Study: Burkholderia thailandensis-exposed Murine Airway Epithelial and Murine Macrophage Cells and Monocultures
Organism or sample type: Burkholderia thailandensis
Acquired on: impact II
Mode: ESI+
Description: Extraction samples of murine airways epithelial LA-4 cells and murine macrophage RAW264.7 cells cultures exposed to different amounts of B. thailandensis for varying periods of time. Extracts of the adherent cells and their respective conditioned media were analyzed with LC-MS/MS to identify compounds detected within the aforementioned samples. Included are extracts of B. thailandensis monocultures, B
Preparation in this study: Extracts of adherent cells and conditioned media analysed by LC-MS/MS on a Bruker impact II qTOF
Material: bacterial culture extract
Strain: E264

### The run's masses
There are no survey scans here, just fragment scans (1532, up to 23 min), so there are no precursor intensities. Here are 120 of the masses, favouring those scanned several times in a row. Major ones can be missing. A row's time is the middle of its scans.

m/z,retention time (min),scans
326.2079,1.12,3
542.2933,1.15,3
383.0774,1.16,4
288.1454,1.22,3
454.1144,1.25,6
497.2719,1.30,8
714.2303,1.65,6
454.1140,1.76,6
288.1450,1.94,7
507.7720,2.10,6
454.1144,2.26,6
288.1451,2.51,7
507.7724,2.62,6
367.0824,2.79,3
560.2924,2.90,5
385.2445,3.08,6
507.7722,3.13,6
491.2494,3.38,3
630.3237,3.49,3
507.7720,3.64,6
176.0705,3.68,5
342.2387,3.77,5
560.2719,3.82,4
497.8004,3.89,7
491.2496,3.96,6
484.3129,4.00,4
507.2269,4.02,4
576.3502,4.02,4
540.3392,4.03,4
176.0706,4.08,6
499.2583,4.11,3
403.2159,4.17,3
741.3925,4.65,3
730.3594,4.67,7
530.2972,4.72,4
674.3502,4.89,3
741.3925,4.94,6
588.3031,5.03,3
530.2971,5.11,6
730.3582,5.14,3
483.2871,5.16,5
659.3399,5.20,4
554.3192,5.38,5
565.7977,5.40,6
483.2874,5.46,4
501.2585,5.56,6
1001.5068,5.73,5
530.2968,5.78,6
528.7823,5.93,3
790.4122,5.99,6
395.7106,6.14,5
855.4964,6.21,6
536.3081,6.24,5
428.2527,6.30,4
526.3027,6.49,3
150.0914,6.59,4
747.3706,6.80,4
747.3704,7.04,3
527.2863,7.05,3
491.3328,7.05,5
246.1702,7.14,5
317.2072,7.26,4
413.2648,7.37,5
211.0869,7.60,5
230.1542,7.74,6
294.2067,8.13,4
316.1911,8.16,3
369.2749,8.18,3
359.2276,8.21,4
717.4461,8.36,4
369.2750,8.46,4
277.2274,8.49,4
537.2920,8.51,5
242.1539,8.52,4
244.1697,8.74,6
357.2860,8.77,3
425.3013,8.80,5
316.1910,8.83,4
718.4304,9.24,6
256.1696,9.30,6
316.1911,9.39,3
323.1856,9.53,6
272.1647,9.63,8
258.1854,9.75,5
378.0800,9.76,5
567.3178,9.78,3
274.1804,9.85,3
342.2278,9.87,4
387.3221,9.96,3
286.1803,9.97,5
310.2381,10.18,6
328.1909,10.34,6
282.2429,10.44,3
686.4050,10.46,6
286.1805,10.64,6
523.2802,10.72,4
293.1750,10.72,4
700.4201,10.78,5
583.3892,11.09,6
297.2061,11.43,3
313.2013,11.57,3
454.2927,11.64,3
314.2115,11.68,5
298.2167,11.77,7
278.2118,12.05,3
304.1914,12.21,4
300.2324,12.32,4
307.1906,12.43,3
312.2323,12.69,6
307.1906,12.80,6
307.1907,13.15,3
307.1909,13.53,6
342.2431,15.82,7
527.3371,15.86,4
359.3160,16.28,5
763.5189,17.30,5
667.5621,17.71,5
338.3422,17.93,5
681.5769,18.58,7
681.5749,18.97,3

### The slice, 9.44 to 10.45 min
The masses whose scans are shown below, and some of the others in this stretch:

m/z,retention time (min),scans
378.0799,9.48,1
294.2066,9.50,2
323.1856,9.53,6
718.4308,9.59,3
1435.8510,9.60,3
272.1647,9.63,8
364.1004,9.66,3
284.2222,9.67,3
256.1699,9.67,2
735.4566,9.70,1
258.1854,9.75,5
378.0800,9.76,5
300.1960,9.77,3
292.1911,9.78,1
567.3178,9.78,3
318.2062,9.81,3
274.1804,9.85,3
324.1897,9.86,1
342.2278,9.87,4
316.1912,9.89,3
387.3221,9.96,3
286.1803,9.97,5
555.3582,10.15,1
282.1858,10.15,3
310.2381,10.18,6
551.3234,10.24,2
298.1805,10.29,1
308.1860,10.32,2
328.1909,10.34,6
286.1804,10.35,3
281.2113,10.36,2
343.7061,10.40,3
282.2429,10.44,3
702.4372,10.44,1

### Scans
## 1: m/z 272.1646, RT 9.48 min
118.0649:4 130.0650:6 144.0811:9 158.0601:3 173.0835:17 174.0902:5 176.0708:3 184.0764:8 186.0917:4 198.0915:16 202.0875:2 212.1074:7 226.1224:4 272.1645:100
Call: C17H21NO2, [M+H]+: HMHQ-N-oxide:db or an isomer (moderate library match). CCCCC=CCc1c(C)c(O)c2ccccc2[n+]1[O-].
Peak formulas, by exact mass:
  m/z 272.1645 C17H22NO2+ precursor
  m/z 226.1224 C15H16NO+ (C2H6O lost)
  m/z 212.1074 C14H14NO+ (C3H8O lost)
  m/z 198.0915 C13H12NO+ (C4H10O lost)
  m/z 186.0917 C12H12NO+ (C5H10O lost)
  m/z 184.0764 C12H10NO+ (C5H12O lost)
  m/z 176.0708 C10H10NO2+ (C7H12 lost)
  m/z 173.0835 C11H11NO+•
  m/z 158.0601 C10H8NO+
  m/z 144.0811 C10H10N+
  m/z 130.0650 C9H8N+
  m/z 118.0649 C8H8N+

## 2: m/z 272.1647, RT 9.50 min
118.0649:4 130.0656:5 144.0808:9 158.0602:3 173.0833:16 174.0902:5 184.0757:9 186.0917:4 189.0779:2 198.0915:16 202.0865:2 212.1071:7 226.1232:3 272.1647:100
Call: Formula C17H21NO2, ion [M+H]+. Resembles HMHQ-N-oxide:db (CCCCC=CCc1c(C)c(O)c2ccccc2[n+]1[O-]) but not peak for peak; possibly an isomer.
Peak formulas, by exact mass:
  m/z 272.1647 C17H22NO2+ precursor
  m/z 226.1232 C15H16NO+ (C2H6O lost)
  m/z 212.1071 C14H14NO+ (C3H8O lost)
  m/z 202.0865 C12H12NO2+ (C5H10 lost)
  m/z 198.0915 C13H12NO+ (C4H10O lost)
  m/z 186.0917 C12H12NO+ (C5H10O lost)
  m/z 184.0757 C12H10NO+ (C5H12O lost)
  m/z 173.0833 C11H11NO+•
  m/z 158.0602 C10H8NO+
  m/z 144.0808 C10H10N+
  m/z 130.0656 C9H8N+
  m/z 118.0649 C8H8N+

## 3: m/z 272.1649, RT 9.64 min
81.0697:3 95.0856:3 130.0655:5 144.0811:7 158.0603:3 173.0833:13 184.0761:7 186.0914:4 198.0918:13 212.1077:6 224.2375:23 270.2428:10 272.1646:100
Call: Ion formula C17H22NO2+; adduct and structure open. Confidence 1.00.
Peak formulas, by exact mass:
  m/z 272.1646 C17H22NO2+ precursor
  m/z 212.1077 C14H14NO+ (C3H8O lost)
  m/z 198.0918 C13H12NO+ (C4H10O lost)
  m/z 186.0914 C12H12NO+ (C5H10O lost)
  m/z 184.0761 C12H10NO+ (C5H12O lost)
  m/z 173.0833 C11H11NO+•
  m/z 158.0603 C10H8NO+
  m/z 144.0811 C10H10N+
  m/z 130.0655 C9H8N+
  m/z 95.0856 C7H11+
  m/z 81.0697 C6H9+

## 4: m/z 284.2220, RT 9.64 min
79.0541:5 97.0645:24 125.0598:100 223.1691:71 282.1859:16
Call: Ion formula probably C16H30NO3+. Confidence 0.50.
Peak formulas, by exact mass:
  m/z 223.1691 C14H23O2+ (C2H7NO lost)
  m/z 125.0598 C7H9O2+
  m/z 97.0645 C6H9O+
  m/z 79.0541 C6H7+

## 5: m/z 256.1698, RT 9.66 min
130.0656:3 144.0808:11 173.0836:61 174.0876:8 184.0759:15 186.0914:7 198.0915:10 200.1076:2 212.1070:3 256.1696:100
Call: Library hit: 2-(2-Heptenyl)-3-methyl-4-quinolinol; C17H21NO; [M+H]+; CCCCC=CCc1[nH]c2ccccc2c(=O)c1C.
Peak formulas, by exact mass:
  m/z 256.1696 C17H22NO+ precursor
  m/z 212.1070 C14H14NO+ (C3H8 lost)
  m/z 200.1076 C13H14NO+ (*C=CCc1[nH]c2ccccc2c(=O)c1C)
  m/z 198.0915 C13H12NO+ (*C=CCc1[nH]c2ccccc2c(=O)c1C)
  m/z 186.0914 C12H12NO+ (C5H10 lost)
  m/z 184.0759 C12H10NO+ (C5H12 lost)
  m/z 173.0836 C11H11NO+•
  m/z 144.0808 C10H10N+
  m/z 130.0656 C9H8N+

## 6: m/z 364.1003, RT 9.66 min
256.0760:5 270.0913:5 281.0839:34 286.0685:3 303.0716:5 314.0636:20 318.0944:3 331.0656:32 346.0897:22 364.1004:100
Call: Likely formula C21H17NO3S ([M+H]+, ion C21H18NO3S+). Confidence 0.76.
Peak formulas, by exact mass:
  m/z 364.1004 C21H18NO3S+ precursor
  m/z 346.0897 C21H16NO2S+ (H2O lost)
  m/z 331.0656 C20H13NO2S+•
  m/z 318.0944 C20H16NOS+ (CH2O2 lost)
  m/z 314.0636 C20H12NOS+
  m/z 303.0716 C19H13NOS+•
  m/z 286.0685 C19H12NS+ (C2H6O3 lost)
  m/z 281.0839 C20H11NO+•
  m/z 270.0913 C19H12NO+ (C2H6O2S lost)
  m/z 256.0760 C18H10NO+

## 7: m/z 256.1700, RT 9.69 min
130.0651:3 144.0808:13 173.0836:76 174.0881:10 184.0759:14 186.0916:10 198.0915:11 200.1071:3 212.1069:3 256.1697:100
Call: Level 2: 2-(2-Heptenyl)-3-methyl-4-quinolinol | C17H21NO | [M+H]+ | CCCCC=CCc1[nH]c2ccccc2c(=O)c1C.
Peak formulas, by exact mass:
  m/z 256.1697 C17H22NO+ precursor
  m/z 212.1069 C14H14NO+ (C3H8 lost)
  m/z 200.1071 C13H14NO+ (*C=CCc1[nH]c2ccccc2c(=O)c1C)
  m/z 198.0915 C13H12NO+ (*C=CCc1[nH]c2ccccc2c(=O)c1C)
  m/z 186.0916 C12H12NO+ (C5H10 lost)
  m/z 184.0759 C12H10NO+ (C5H12 lost)
  m/z 173.0836 C11H11NO+•
  m/z 144.0808 C10H10N+
  m/z 130.0651 C9H8N+

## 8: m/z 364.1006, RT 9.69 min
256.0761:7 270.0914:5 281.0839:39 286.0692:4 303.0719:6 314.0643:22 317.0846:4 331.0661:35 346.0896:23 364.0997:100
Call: Likely formula C21H17NO3S ([M+H]+, ion C21H18NO3S+). Confidence 0.76.
Peak formulas, by exact mass:
  m/z 364.0997 C21H18NO3S+ precursor
  m/z 346.0896 C21H16NO2S+ (H2O lost)
  m/z 331.0661 C20H13NO2S+•
  m/z 314.0643 C20H12NOS+
  m/z 303.0719 C19H13NOS+•
  m/z 286.0692 C19H12NS+ (C2H6O3 lost)
  m/z 281.0839 C20H11NO+•
  m/z 270.0914 C19H12NO+ (C2H6O2S lost)
  m/z 256.0761 C18H10NO+

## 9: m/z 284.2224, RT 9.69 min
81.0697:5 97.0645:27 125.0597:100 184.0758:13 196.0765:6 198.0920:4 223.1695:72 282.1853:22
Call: Ion formula probably C16H30NO3+. Confidence 0.50.
Peak formulas, by exact mass:
  m/z 223.1695 C14H23O2+ (C2H7NO lost)
  m/z 125.0597 C7H9O2+
  m/z 97.0645 C6H9O+
  m/z 81.0697 C6H9+

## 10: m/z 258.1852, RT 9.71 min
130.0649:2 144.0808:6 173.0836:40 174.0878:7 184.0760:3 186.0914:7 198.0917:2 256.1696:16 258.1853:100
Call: Likely HMHQ, CCCCCCCc1[nH]c2ccccc2c(=O)c1C (C17H23NO, [M+H]+). Confidence 0.81.
Chance of each structure for C17H23NO [M+H]+:
  HMHQ, CCCCCCCc1[nH]c2ccccc2c(=O)c1C: 0.81
  none of these: 0.19
Peak formulas, by exact mass:
  m/z 258.1853 C17H24NO+ precursor
  m/z 186.0914 C12H12NO+ (*CCc1[nH]c2ccccc2c(=O)c1C)
  m/z 173.0836 C11H11NO+•
  m/z 144.0808 C10H10N+

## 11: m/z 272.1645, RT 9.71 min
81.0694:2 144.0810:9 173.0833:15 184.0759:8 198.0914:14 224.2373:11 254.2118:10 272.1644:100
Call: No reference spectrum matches. No confident formula. Fragments with one fitting formula: 144.0810 C10H10N+, 81.0694 C6H9+.

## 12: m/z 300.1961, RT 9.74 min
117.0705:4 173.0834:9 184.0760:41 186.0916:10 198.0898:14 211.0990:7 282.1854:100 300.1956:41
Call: The ion is best explained as C19H26NO2+.
Peak formulas, by exact mass:
  m/z 300.1956 C19H26NO2+ precursor
  m/z 282.1854 C19H24NO+ (H2O lost)
  m/z 186.0916 C12H12NO+
  m/z 184.0760 C12H10NO+

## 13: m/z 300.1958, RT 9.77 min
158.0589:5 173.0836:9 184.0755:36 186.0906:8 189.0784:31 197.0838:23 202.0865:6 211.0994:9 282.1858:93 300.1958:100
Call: Precursor ion composition C19H26NO2+; no structure assigned.
Peak formulas, by exact mass:
  m/z 300.1958 C19H26NO2+ precursor
  m/z 282.1858 C19H24NO+ (H2O lost)
  m/z 202.0865 C12H12NO2+ (C7H14 lost)
  m/z 197.0838 C13H11NO+•
  m/z 189.0784 C11H11NO2+•
  m/z 186.0906 C12H12NO+
  m/z 184.0755 C12H10NO+

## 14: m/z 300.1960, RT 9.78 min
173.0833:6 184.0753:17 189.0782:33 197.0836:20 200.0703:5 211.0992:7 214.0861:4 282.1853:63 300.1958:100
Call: Ion formula C19H26NO2+; adduct and structure open. Confidence 1.00. Likely class: Quinolines and derivatives.
Peak formulas, by exact mass:
  m/z 300.1958 C19H26NO2+ precursor
  m/z 282.1853 C19H24NO+ (H2O lost)
  m/z 214.0861 C13H12NO2+ (C6H14 lost)
  m/z 211.0992 C14H13NO+•
  m/z 200.0703 C12H10NO2+
  m/z 197.0836 C13H11NO+•
  m/z 189.0782 C11H11NO2+•
  m/z 184.0753 C12H10NO+

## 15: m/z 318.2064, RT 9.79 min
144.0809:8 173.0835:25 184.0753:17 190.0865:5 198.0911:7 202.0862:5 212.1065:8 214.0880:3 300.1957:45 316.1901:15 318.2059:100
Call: The ion is best explained as C19H28NO3+.
Peak formulas, by exact mass:
  m/z 318.2059 C19H28NO3+ precursor
  m/z 300.1957 C19H26NO2+ (H2O lost)
  m/z 202.0862 C12H12NO2+
  m/z 190.0865 C11H12NO2+
  m/z 173.0835 C11H11NO+•
  m/z 144.0809 C10H10N+

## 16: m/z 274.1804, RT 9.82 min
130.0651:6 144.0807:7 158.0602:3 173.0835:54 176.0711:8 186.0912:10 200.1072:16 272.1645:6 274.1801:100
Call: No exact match. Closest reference: HMHQ, CCCCCCCc1nc2ccccc2c(O)c1C ([M+H]+ 258.1852), shifted by +15.9949 (+O). That gives C17H23NO2 ([M+H]+). Probably an extra oxygen (hydroxylated or oxidized form); the site is not known. Treat the relationship as a lead only.
Peak formulas, by exact mass:
  m/z 274.1801 C17H24NO2+ precursor
  m/z 200.1072 C13H14NO+ (C4H10O lost)
  m/z 186.0912 C12H12NO+ (C5H12O lost)
  m/z 176.0711 C10H10NO2+ (C7H14 lost)
  m/z 173.0835 C11H11NO+•
  m/z 144.0807 C10H10N+
  m/z 130.0651 C9H8N+

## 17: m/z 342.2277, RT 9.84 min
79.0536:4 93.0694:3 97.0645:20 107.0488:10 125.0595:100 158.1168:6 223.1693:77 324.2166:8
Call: Ion formula C18H32NO5+; adduct and structure open. Confidence 0.95.
Peak formulas, by exact mass:
  m/z 324.2166 C18H30NO4+ (H2O lost)
  m/z 223.1693 C14H23O2+
  m/z 158.1168 C8H16NO2+
  m/z 125.0595 C7H9O2+
  m/z 107.0488 C7H7O+
  m/z 97.0645 C6H9O+

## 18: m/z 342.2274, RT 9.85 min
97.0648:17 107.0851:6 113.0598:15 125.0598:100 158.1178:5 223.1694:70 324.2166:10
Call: Ion formula C18H32NO5+; adduct and structure open. Confidence 0.95.
Peak formulas, by exact mass:
  m/z 324.2166 C18H30NO4+ (H2O lost)
  m/z 223.1694 C14H23O2+
  m/z 158.1178 C8H16NO2+
  m/z 125.0598 C7H9O2+
  m/z 113.0598 C6H9O2+
  m/z 107.0851 C8H11+
  m/z 97.0648 C6H9O+

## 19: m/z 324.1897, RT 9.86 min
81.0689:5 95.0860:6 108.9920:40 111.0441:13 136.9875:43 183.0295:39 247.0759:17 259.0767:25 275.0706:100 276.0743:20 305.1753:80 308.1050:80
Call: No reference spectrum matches. No confident formula. Fragments with one fitting formula: 111.0441 C6H7O2+, 95.0860 C7H11+.

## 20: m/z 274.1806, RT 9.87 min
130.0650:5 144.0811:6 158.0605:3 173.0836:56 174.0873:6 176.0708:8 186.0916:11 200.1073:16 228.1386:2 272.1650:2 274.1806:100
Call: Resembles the [M+H]+ spectrum of HMHQ (CCCCCCCc1nc2ccccc2c(O)c1C, m/z 258.1852); the precursor differs by +O. Likely C17H23NO2, observed as [M+H]+. Likely change: an extra oxygen (hydroxylated or oxidized form). The formula is firmer than the structure.
Peak formulas, by exact mass:
  m/z 274.1806 C17H24NO2+ precursor
  m/z 200.1073 C13H14NO+ (C4H10O lost)
  m/z 186.0916 C12H12NO+ (C5H12O lost)
  m/z 176.0708 C10H10NO2+ (C7H14 lost)
  m/z 173.0836 C11H11NO+•
  m/z 144.0811 C10H10N+
  m/z 130.0650 C9H8N+

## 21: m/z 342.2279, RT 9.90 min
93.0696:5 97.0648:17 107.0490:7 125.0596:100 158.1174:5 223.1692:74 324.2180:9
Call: Ion formula C18H32NO5+; adduct and structure open. Confidence 0.95.
Peak formulas, by exact mass:
  m/z 223.1692 C14H23O2+
  m/z 158.1174 C8H16NO2+
  m/z 125.0596 C7H9O2+
  m/z 107.0490 C7H7O+
  m/z 97.0648 C6H9O+
  m/z 93.0696 C7H9+

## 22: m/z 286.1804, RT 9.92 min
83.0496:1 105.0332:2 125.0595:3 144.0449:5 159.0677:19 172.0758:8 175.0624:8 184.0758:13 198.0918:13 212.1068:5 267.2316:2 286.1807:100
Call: Level 4: C18H23NO2 | [M+H]+.
Peak formulas, by exact mass:
  m/z 286.1807 C18H24NO2+ precursor
  m/z 212.1068 C14H14NO+ (C4H10O lost)
  m/z 198.0918 C13H12NO+ (C5H12O lost)
  m/z 184.0758 C12H10NO+
  m/z 175.0624 C10H9NO2+•
  m/z 172.0758 C11H10NO+
  m/z 159.0677 C10H9NO+•
  m/z 144.0449 C9H6NO+
  m/z 125.0595 C7H9O2+
  m/z 105.0332 C7H5O+
  m/z 83.0496 C5H7O+

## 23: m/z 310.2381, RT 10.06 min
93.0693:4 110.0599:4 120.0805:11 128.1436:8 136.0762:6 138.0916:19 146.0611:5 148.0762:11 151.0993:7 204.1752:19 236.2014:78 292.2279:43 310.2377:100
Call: Ion formula C18H32NO3+; adduct and structure open. Confidence 0.99.
Peak formulas, by exact mass:
  m/z 310.2377 C18H32NO3+ precursor
  m/z 292.2279 C18H30NO2+ (H2O lost)
  m/z 236.2014 C15H26NO+ (C3H6O2 lost)
  m/z 204.1752 C14H22N+
  m/z 148.0762 C9H10NO+
  m/z 146.0611 C9H8NO+
  m/z 138.0916 C8H12NO+
  m/z 136.0762 C8H10NO+
  m/z 128.1436 C8H18N+
  m/z 120.0805 C8H10N+
  m/z 110.0599 C6H8NO+
  m/z 93.0693 C7H9+

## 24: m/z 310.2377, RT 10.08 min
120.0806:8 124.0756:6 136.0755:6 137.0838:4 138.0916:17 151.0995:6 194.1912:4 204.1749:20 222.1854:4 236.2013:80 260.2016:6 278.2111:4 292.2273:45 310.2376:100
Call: Ion formula C18H32NO3+; adduct and structure open. Confidence 0.99.
Peak formulas, by exact mass:
  m/z 310.2376 C18H32NO3+ precursor
  m/z 292.2273 C18H30NO2+ (H2O lost)
  m/z 278.2111 C17H28NO2+ (CH4O lost)
  m/z 260.2016 C17H26NO+
  m/z 236.2013 C15H26NO+ (C3H6O2 lost)
  m/z 222.1854 C14H24NO+ (C4H8O2 lost)
  m/z 204.1749 C14H22N+
  m/z 194.1912 C13H24N+
  m/z 138.0916 C8H12NO+
  m/z 136.0755 C8H10NO+
  m/z 124.0756 C7H10NO+
  m/z 120.0806 C8H10N+

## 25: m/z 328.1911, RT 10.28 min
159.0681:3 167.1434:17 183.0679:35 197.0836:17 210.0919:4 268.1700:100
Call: Ion formula C20H26NO3+; adduct and structure open. Confidence 0.99. Likely class: Quinolines and derivatives.
Peak formulas, by exact mass:
  m/z 268.1700 C18H22NO+ (C2H4O2 lost)
  m/z 210.0919 C14H12NO+
  m/z 197.0836 C13H11NO+•
  m/z 183.0679 C12H9NO+•
  m/z 167.1434 C11H19O+

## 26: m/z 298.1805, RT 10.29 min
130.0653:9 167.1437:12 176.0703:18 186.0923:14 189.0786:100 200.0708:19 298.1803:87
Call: Ion formula probably C19H24NO2+. Confidence 0.73.
Peak formulas, by exact mass:
  m/z 298.1803 C19H24NO2+ precursor
  m/z 200.0708 C12H10NO2+ (C7H14 lost)
  m/z 189.0786 C11H11NO2+•
  m/z 186.0923 C12H12NO+
  m/z 176.0703 C10H10NO2+
  m/z 167.1437 C11H19O+
  m/z 130.0653 C9H8N+

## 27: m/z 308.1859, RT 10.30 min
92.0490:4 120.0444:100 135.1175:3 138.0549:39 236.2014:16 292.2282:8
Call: Likely formula C17H25NO4 ([M+H]+, ion C17H26NO4+). Confidence 0.99.
Chance of each structure for C17H25NO4 [M+H]+:
  O=C(CCCCCCCCCO)Nc1ccccc1C(=O)O (in silico): 0.15
  none of these: 0.85
Peak formulas, by exact mass:
  m/z 236.2014 C15H26NO+ (C2O3 lost)
  m/z 138.0549 C7H8NO2+
  m/z 120.0444 C7H6NO+
  m/z 92.0490 C6H6N+

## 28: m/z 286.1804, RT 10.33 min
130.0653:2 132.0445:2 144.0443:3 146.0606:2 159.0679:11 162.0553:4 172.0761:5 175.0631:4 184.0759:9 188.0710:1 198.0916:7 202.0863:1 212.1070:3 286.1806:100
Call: [M+H]+ of C18H23NO2; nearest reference C(CC)CCC=CCc1c(C)c(O)c2ccccc2[n+]1[O-], or a close isomer.
Peak formulas, by exact mass:
  m/z 286.1806 C18H24NO2+ precursor
  m/z 212.1070 C14H14NO+ (C4H10O lost)
  m/z 202.0863 C12H12NO2+ (C6H12 lost)
  m/z 198.0916 C13H12NO+ (C5H12O lost)
  m/z 188.0710 C11H10NO2+ (C7H14 lost)
  m/z 184.0759 C12H10NO+
  m/z 175.0631 C10H9NO2+•
  m/z 172.0761 C11H10NO+
  m/z 162.0553 C9H8NO2+
  m/z 159.0679 C10H9NO+•
  m/z 146.0606 C9H8NO+
  m/z 144.0443 C9H6NO+
  m/z 132.0445 C8H6NO+
  m/z 130.0653 C9H8N+

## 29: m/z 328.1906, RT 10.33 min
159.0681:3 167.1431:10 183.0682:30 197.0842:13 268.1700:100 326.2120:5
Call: Ion formula C20H26NO3+; adduct and structure open. Confidence 0.99.
Peak formulas, by exact mass:
  m/z 268.1700 C18H22NO+ (C2H4O2 lost)
  m/z 197.0842 C13H11NO+•
  m/z 183.0682 C12H9NO+•
  m/z 167.1431 C11H19O+

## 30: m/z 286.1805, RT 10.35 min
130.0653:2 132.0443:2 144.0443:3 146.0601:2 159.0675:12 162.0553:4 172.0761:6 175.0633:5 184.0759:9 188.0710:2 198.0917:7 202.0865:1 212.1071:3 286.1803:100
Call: Level 3: C18H23NO2 | [M+H]+ | CCCCCC=CCc1c(C)c(O)c2ccccc2[n+]1[O-] or isomer.
Peak formulas, by exact mass:
  m/z 286.1803 C18H24NO2+ precursor
  m/z 212.1071 C14H14NO+ (C4H10O lost)
  m/z 202.0865 C12H12NO2+ (C6H12 lost)
  m/z 198.0917 C13H12NO+ (C5H12O lost)
  m/z 188.0710 C11H10NO2+ (C7H14 lost)
  m/z 184.0759 C12H10NO+
  m/z 175.0633 C10H9NO2+•
  m/z 172.0761 C11H10NO+
  m/z 162.0553 C9H8NO2+
  m/z 159.0675 C10H9NO+•
  m/z 146.0601 C9H8NO+
  m/z 144.0443 C9H6NO+
  m/z 132.0443 C8H6NO+
  m/z 130.0653 C9H8N+

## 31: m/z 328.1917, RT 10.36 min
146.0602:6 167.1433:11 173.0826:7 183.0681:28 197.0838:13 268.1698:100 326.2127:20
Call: Ion formula C20H26NO3+; adduct and structure open. Confidence 0.99. Likely class: Quinolines and derivatives.
Peak formulas, by exact mass:
  m/z 268.1698 C18H22NO+ (C2H4O2 lost)
  m/z 197.0838 C13H11NO+•
  m/z 183.0681 C12H9NO+•
  m/z 167.1433 C11H19O+
  m/z 146.0602 C9H8NO+

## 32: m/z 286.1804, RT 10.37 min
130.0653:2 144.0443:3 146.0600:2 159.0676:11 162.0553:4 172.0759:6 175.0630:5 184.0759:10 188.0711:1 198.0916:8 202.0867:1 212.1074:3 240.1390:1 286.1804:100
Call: [M+H]+ of C18H23NO2; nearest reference CCCCCC=CCc1c(C)c(O)c2ccccc2[n+]1[O-], or a close isomer.
Peak formulas, by exact mass:
  m/z 286.1804 C18H24NO2+ precursor
  m/z 240.1390 C16H18NO+ (C2H6O lost)
  m/z 212.1074 C14H14NO+ (C4H10O lost)
  m/z 202.0867 C12H12NO2+ (C6H12 lost)
  m/z 198.0916 C13H12NO+ (C5H12O lost)
  m/z 188.0711 C11H10NO2+ (C7H14 lost)
  m/z 184.0759 C12H10NO+
  m/z 175.0630 C10H9NO2+•
  m/z 172.0759 C11H10NO+
  m/z 162.0553 C9H8NO2+
  m/z 159.0676 C10H9NO+•
  m/z 146.0600 C9H8NO+
  m/z 144.0443 C9H6NO+
  m/z 130.0653 C9H8N+

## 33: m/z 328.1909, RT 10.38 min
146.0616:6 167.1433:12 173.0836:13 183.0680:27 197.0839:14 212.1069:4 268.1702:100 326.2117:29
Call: Ion formula C20H26NO3+; adduct and structure open. Confidence 0.99.
Peak formulas, by exact mass:
  m/z 268.1702 C18H22NO+ (C2H4O2 lost)
  m/z 212.1069 C14H14NO+
  m/z 197.0839 C13H11NO+•
  m/z 183.0680 C12H9NO+•
  m/z 173.0836 C11H11NO+•
  m/z 167.1433 C11H19O+

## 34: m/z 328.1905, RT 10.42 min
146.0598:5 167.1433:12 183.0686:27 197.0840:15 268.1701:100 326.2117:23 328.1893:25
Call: Ion formula C20H26NO3+; adduct and structure open. Confidence 0.99.
Peak formulas, by exact mass:
  m/z 328.1893 C20H26NO3+ precursor
  m/z 268.1701 C18H22NO+ (C2H4O2 lost)
  m/z 197.0840 C13H11NO+•
  m/z 183.0686 C12H9NO+•
  m/z 167.1433 C11H19O+
  m/z 146.0598 C9H8NO+

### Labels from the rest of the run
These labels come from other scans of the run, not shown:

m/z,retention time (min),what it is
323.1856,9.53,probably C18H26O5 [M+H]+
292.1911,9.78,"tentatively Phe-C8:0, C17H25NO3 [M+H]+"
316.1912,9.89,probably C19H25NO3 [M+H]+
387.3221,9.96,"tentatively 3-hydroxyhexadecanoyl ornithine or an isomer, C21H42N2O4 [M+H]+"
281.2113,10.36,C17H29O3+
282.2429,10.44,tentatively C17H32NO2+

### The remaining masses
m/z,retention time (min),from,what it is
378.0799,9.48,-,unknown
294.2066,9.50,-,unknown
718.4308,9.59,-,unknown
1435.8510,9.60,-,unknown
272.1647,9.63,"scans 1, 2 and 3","tentatively HMHQ-N-oxide:db or an isomer, C17H21NO2 [M+H]+"
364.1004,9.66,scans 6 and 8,probably C21H17NO3S [M+H]+
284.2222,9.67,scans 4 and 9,tentatively C16H30NO3+
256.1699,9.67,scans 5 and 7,"putatively 2-(2-Heptenyl)-3-methyl-4-quinolinol, C17H21NO [M+H]+"
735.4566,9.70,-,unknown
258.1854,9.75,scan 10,"likely HMHQ, C17H23NO [M+H]+"
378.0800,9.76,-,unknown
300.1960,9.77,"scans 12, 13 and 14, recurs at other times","C19H26NO2+ (perhaps background, or a peak's tail)"
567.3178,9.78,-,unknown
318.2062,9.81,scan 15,C19H28NO3+
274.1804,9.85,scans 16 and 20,probably C17H23NO2 [M+H]+
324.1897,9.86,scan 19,unknown
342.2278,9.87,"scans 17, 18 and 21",C18H32NO5+
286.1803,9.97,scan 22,probably C18H23NO2 [M+H]+
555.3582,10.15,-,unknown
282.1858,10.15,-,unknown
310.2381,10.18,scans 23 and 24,C18H32NO3+
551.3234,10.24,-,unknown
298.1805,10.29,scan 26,tentatively C19H24NO2+
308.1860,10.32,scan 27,probably C17H25NO4 [M+H]+
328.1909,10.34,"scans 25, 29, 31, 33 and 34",C20H26NO3+
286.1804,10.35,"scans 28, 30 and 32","tentatively CCCCCC=CCc1c(C)c(O)c2ccccc2[n+]1[O-] or an isomer, C18H23NO2 [M+H]+"
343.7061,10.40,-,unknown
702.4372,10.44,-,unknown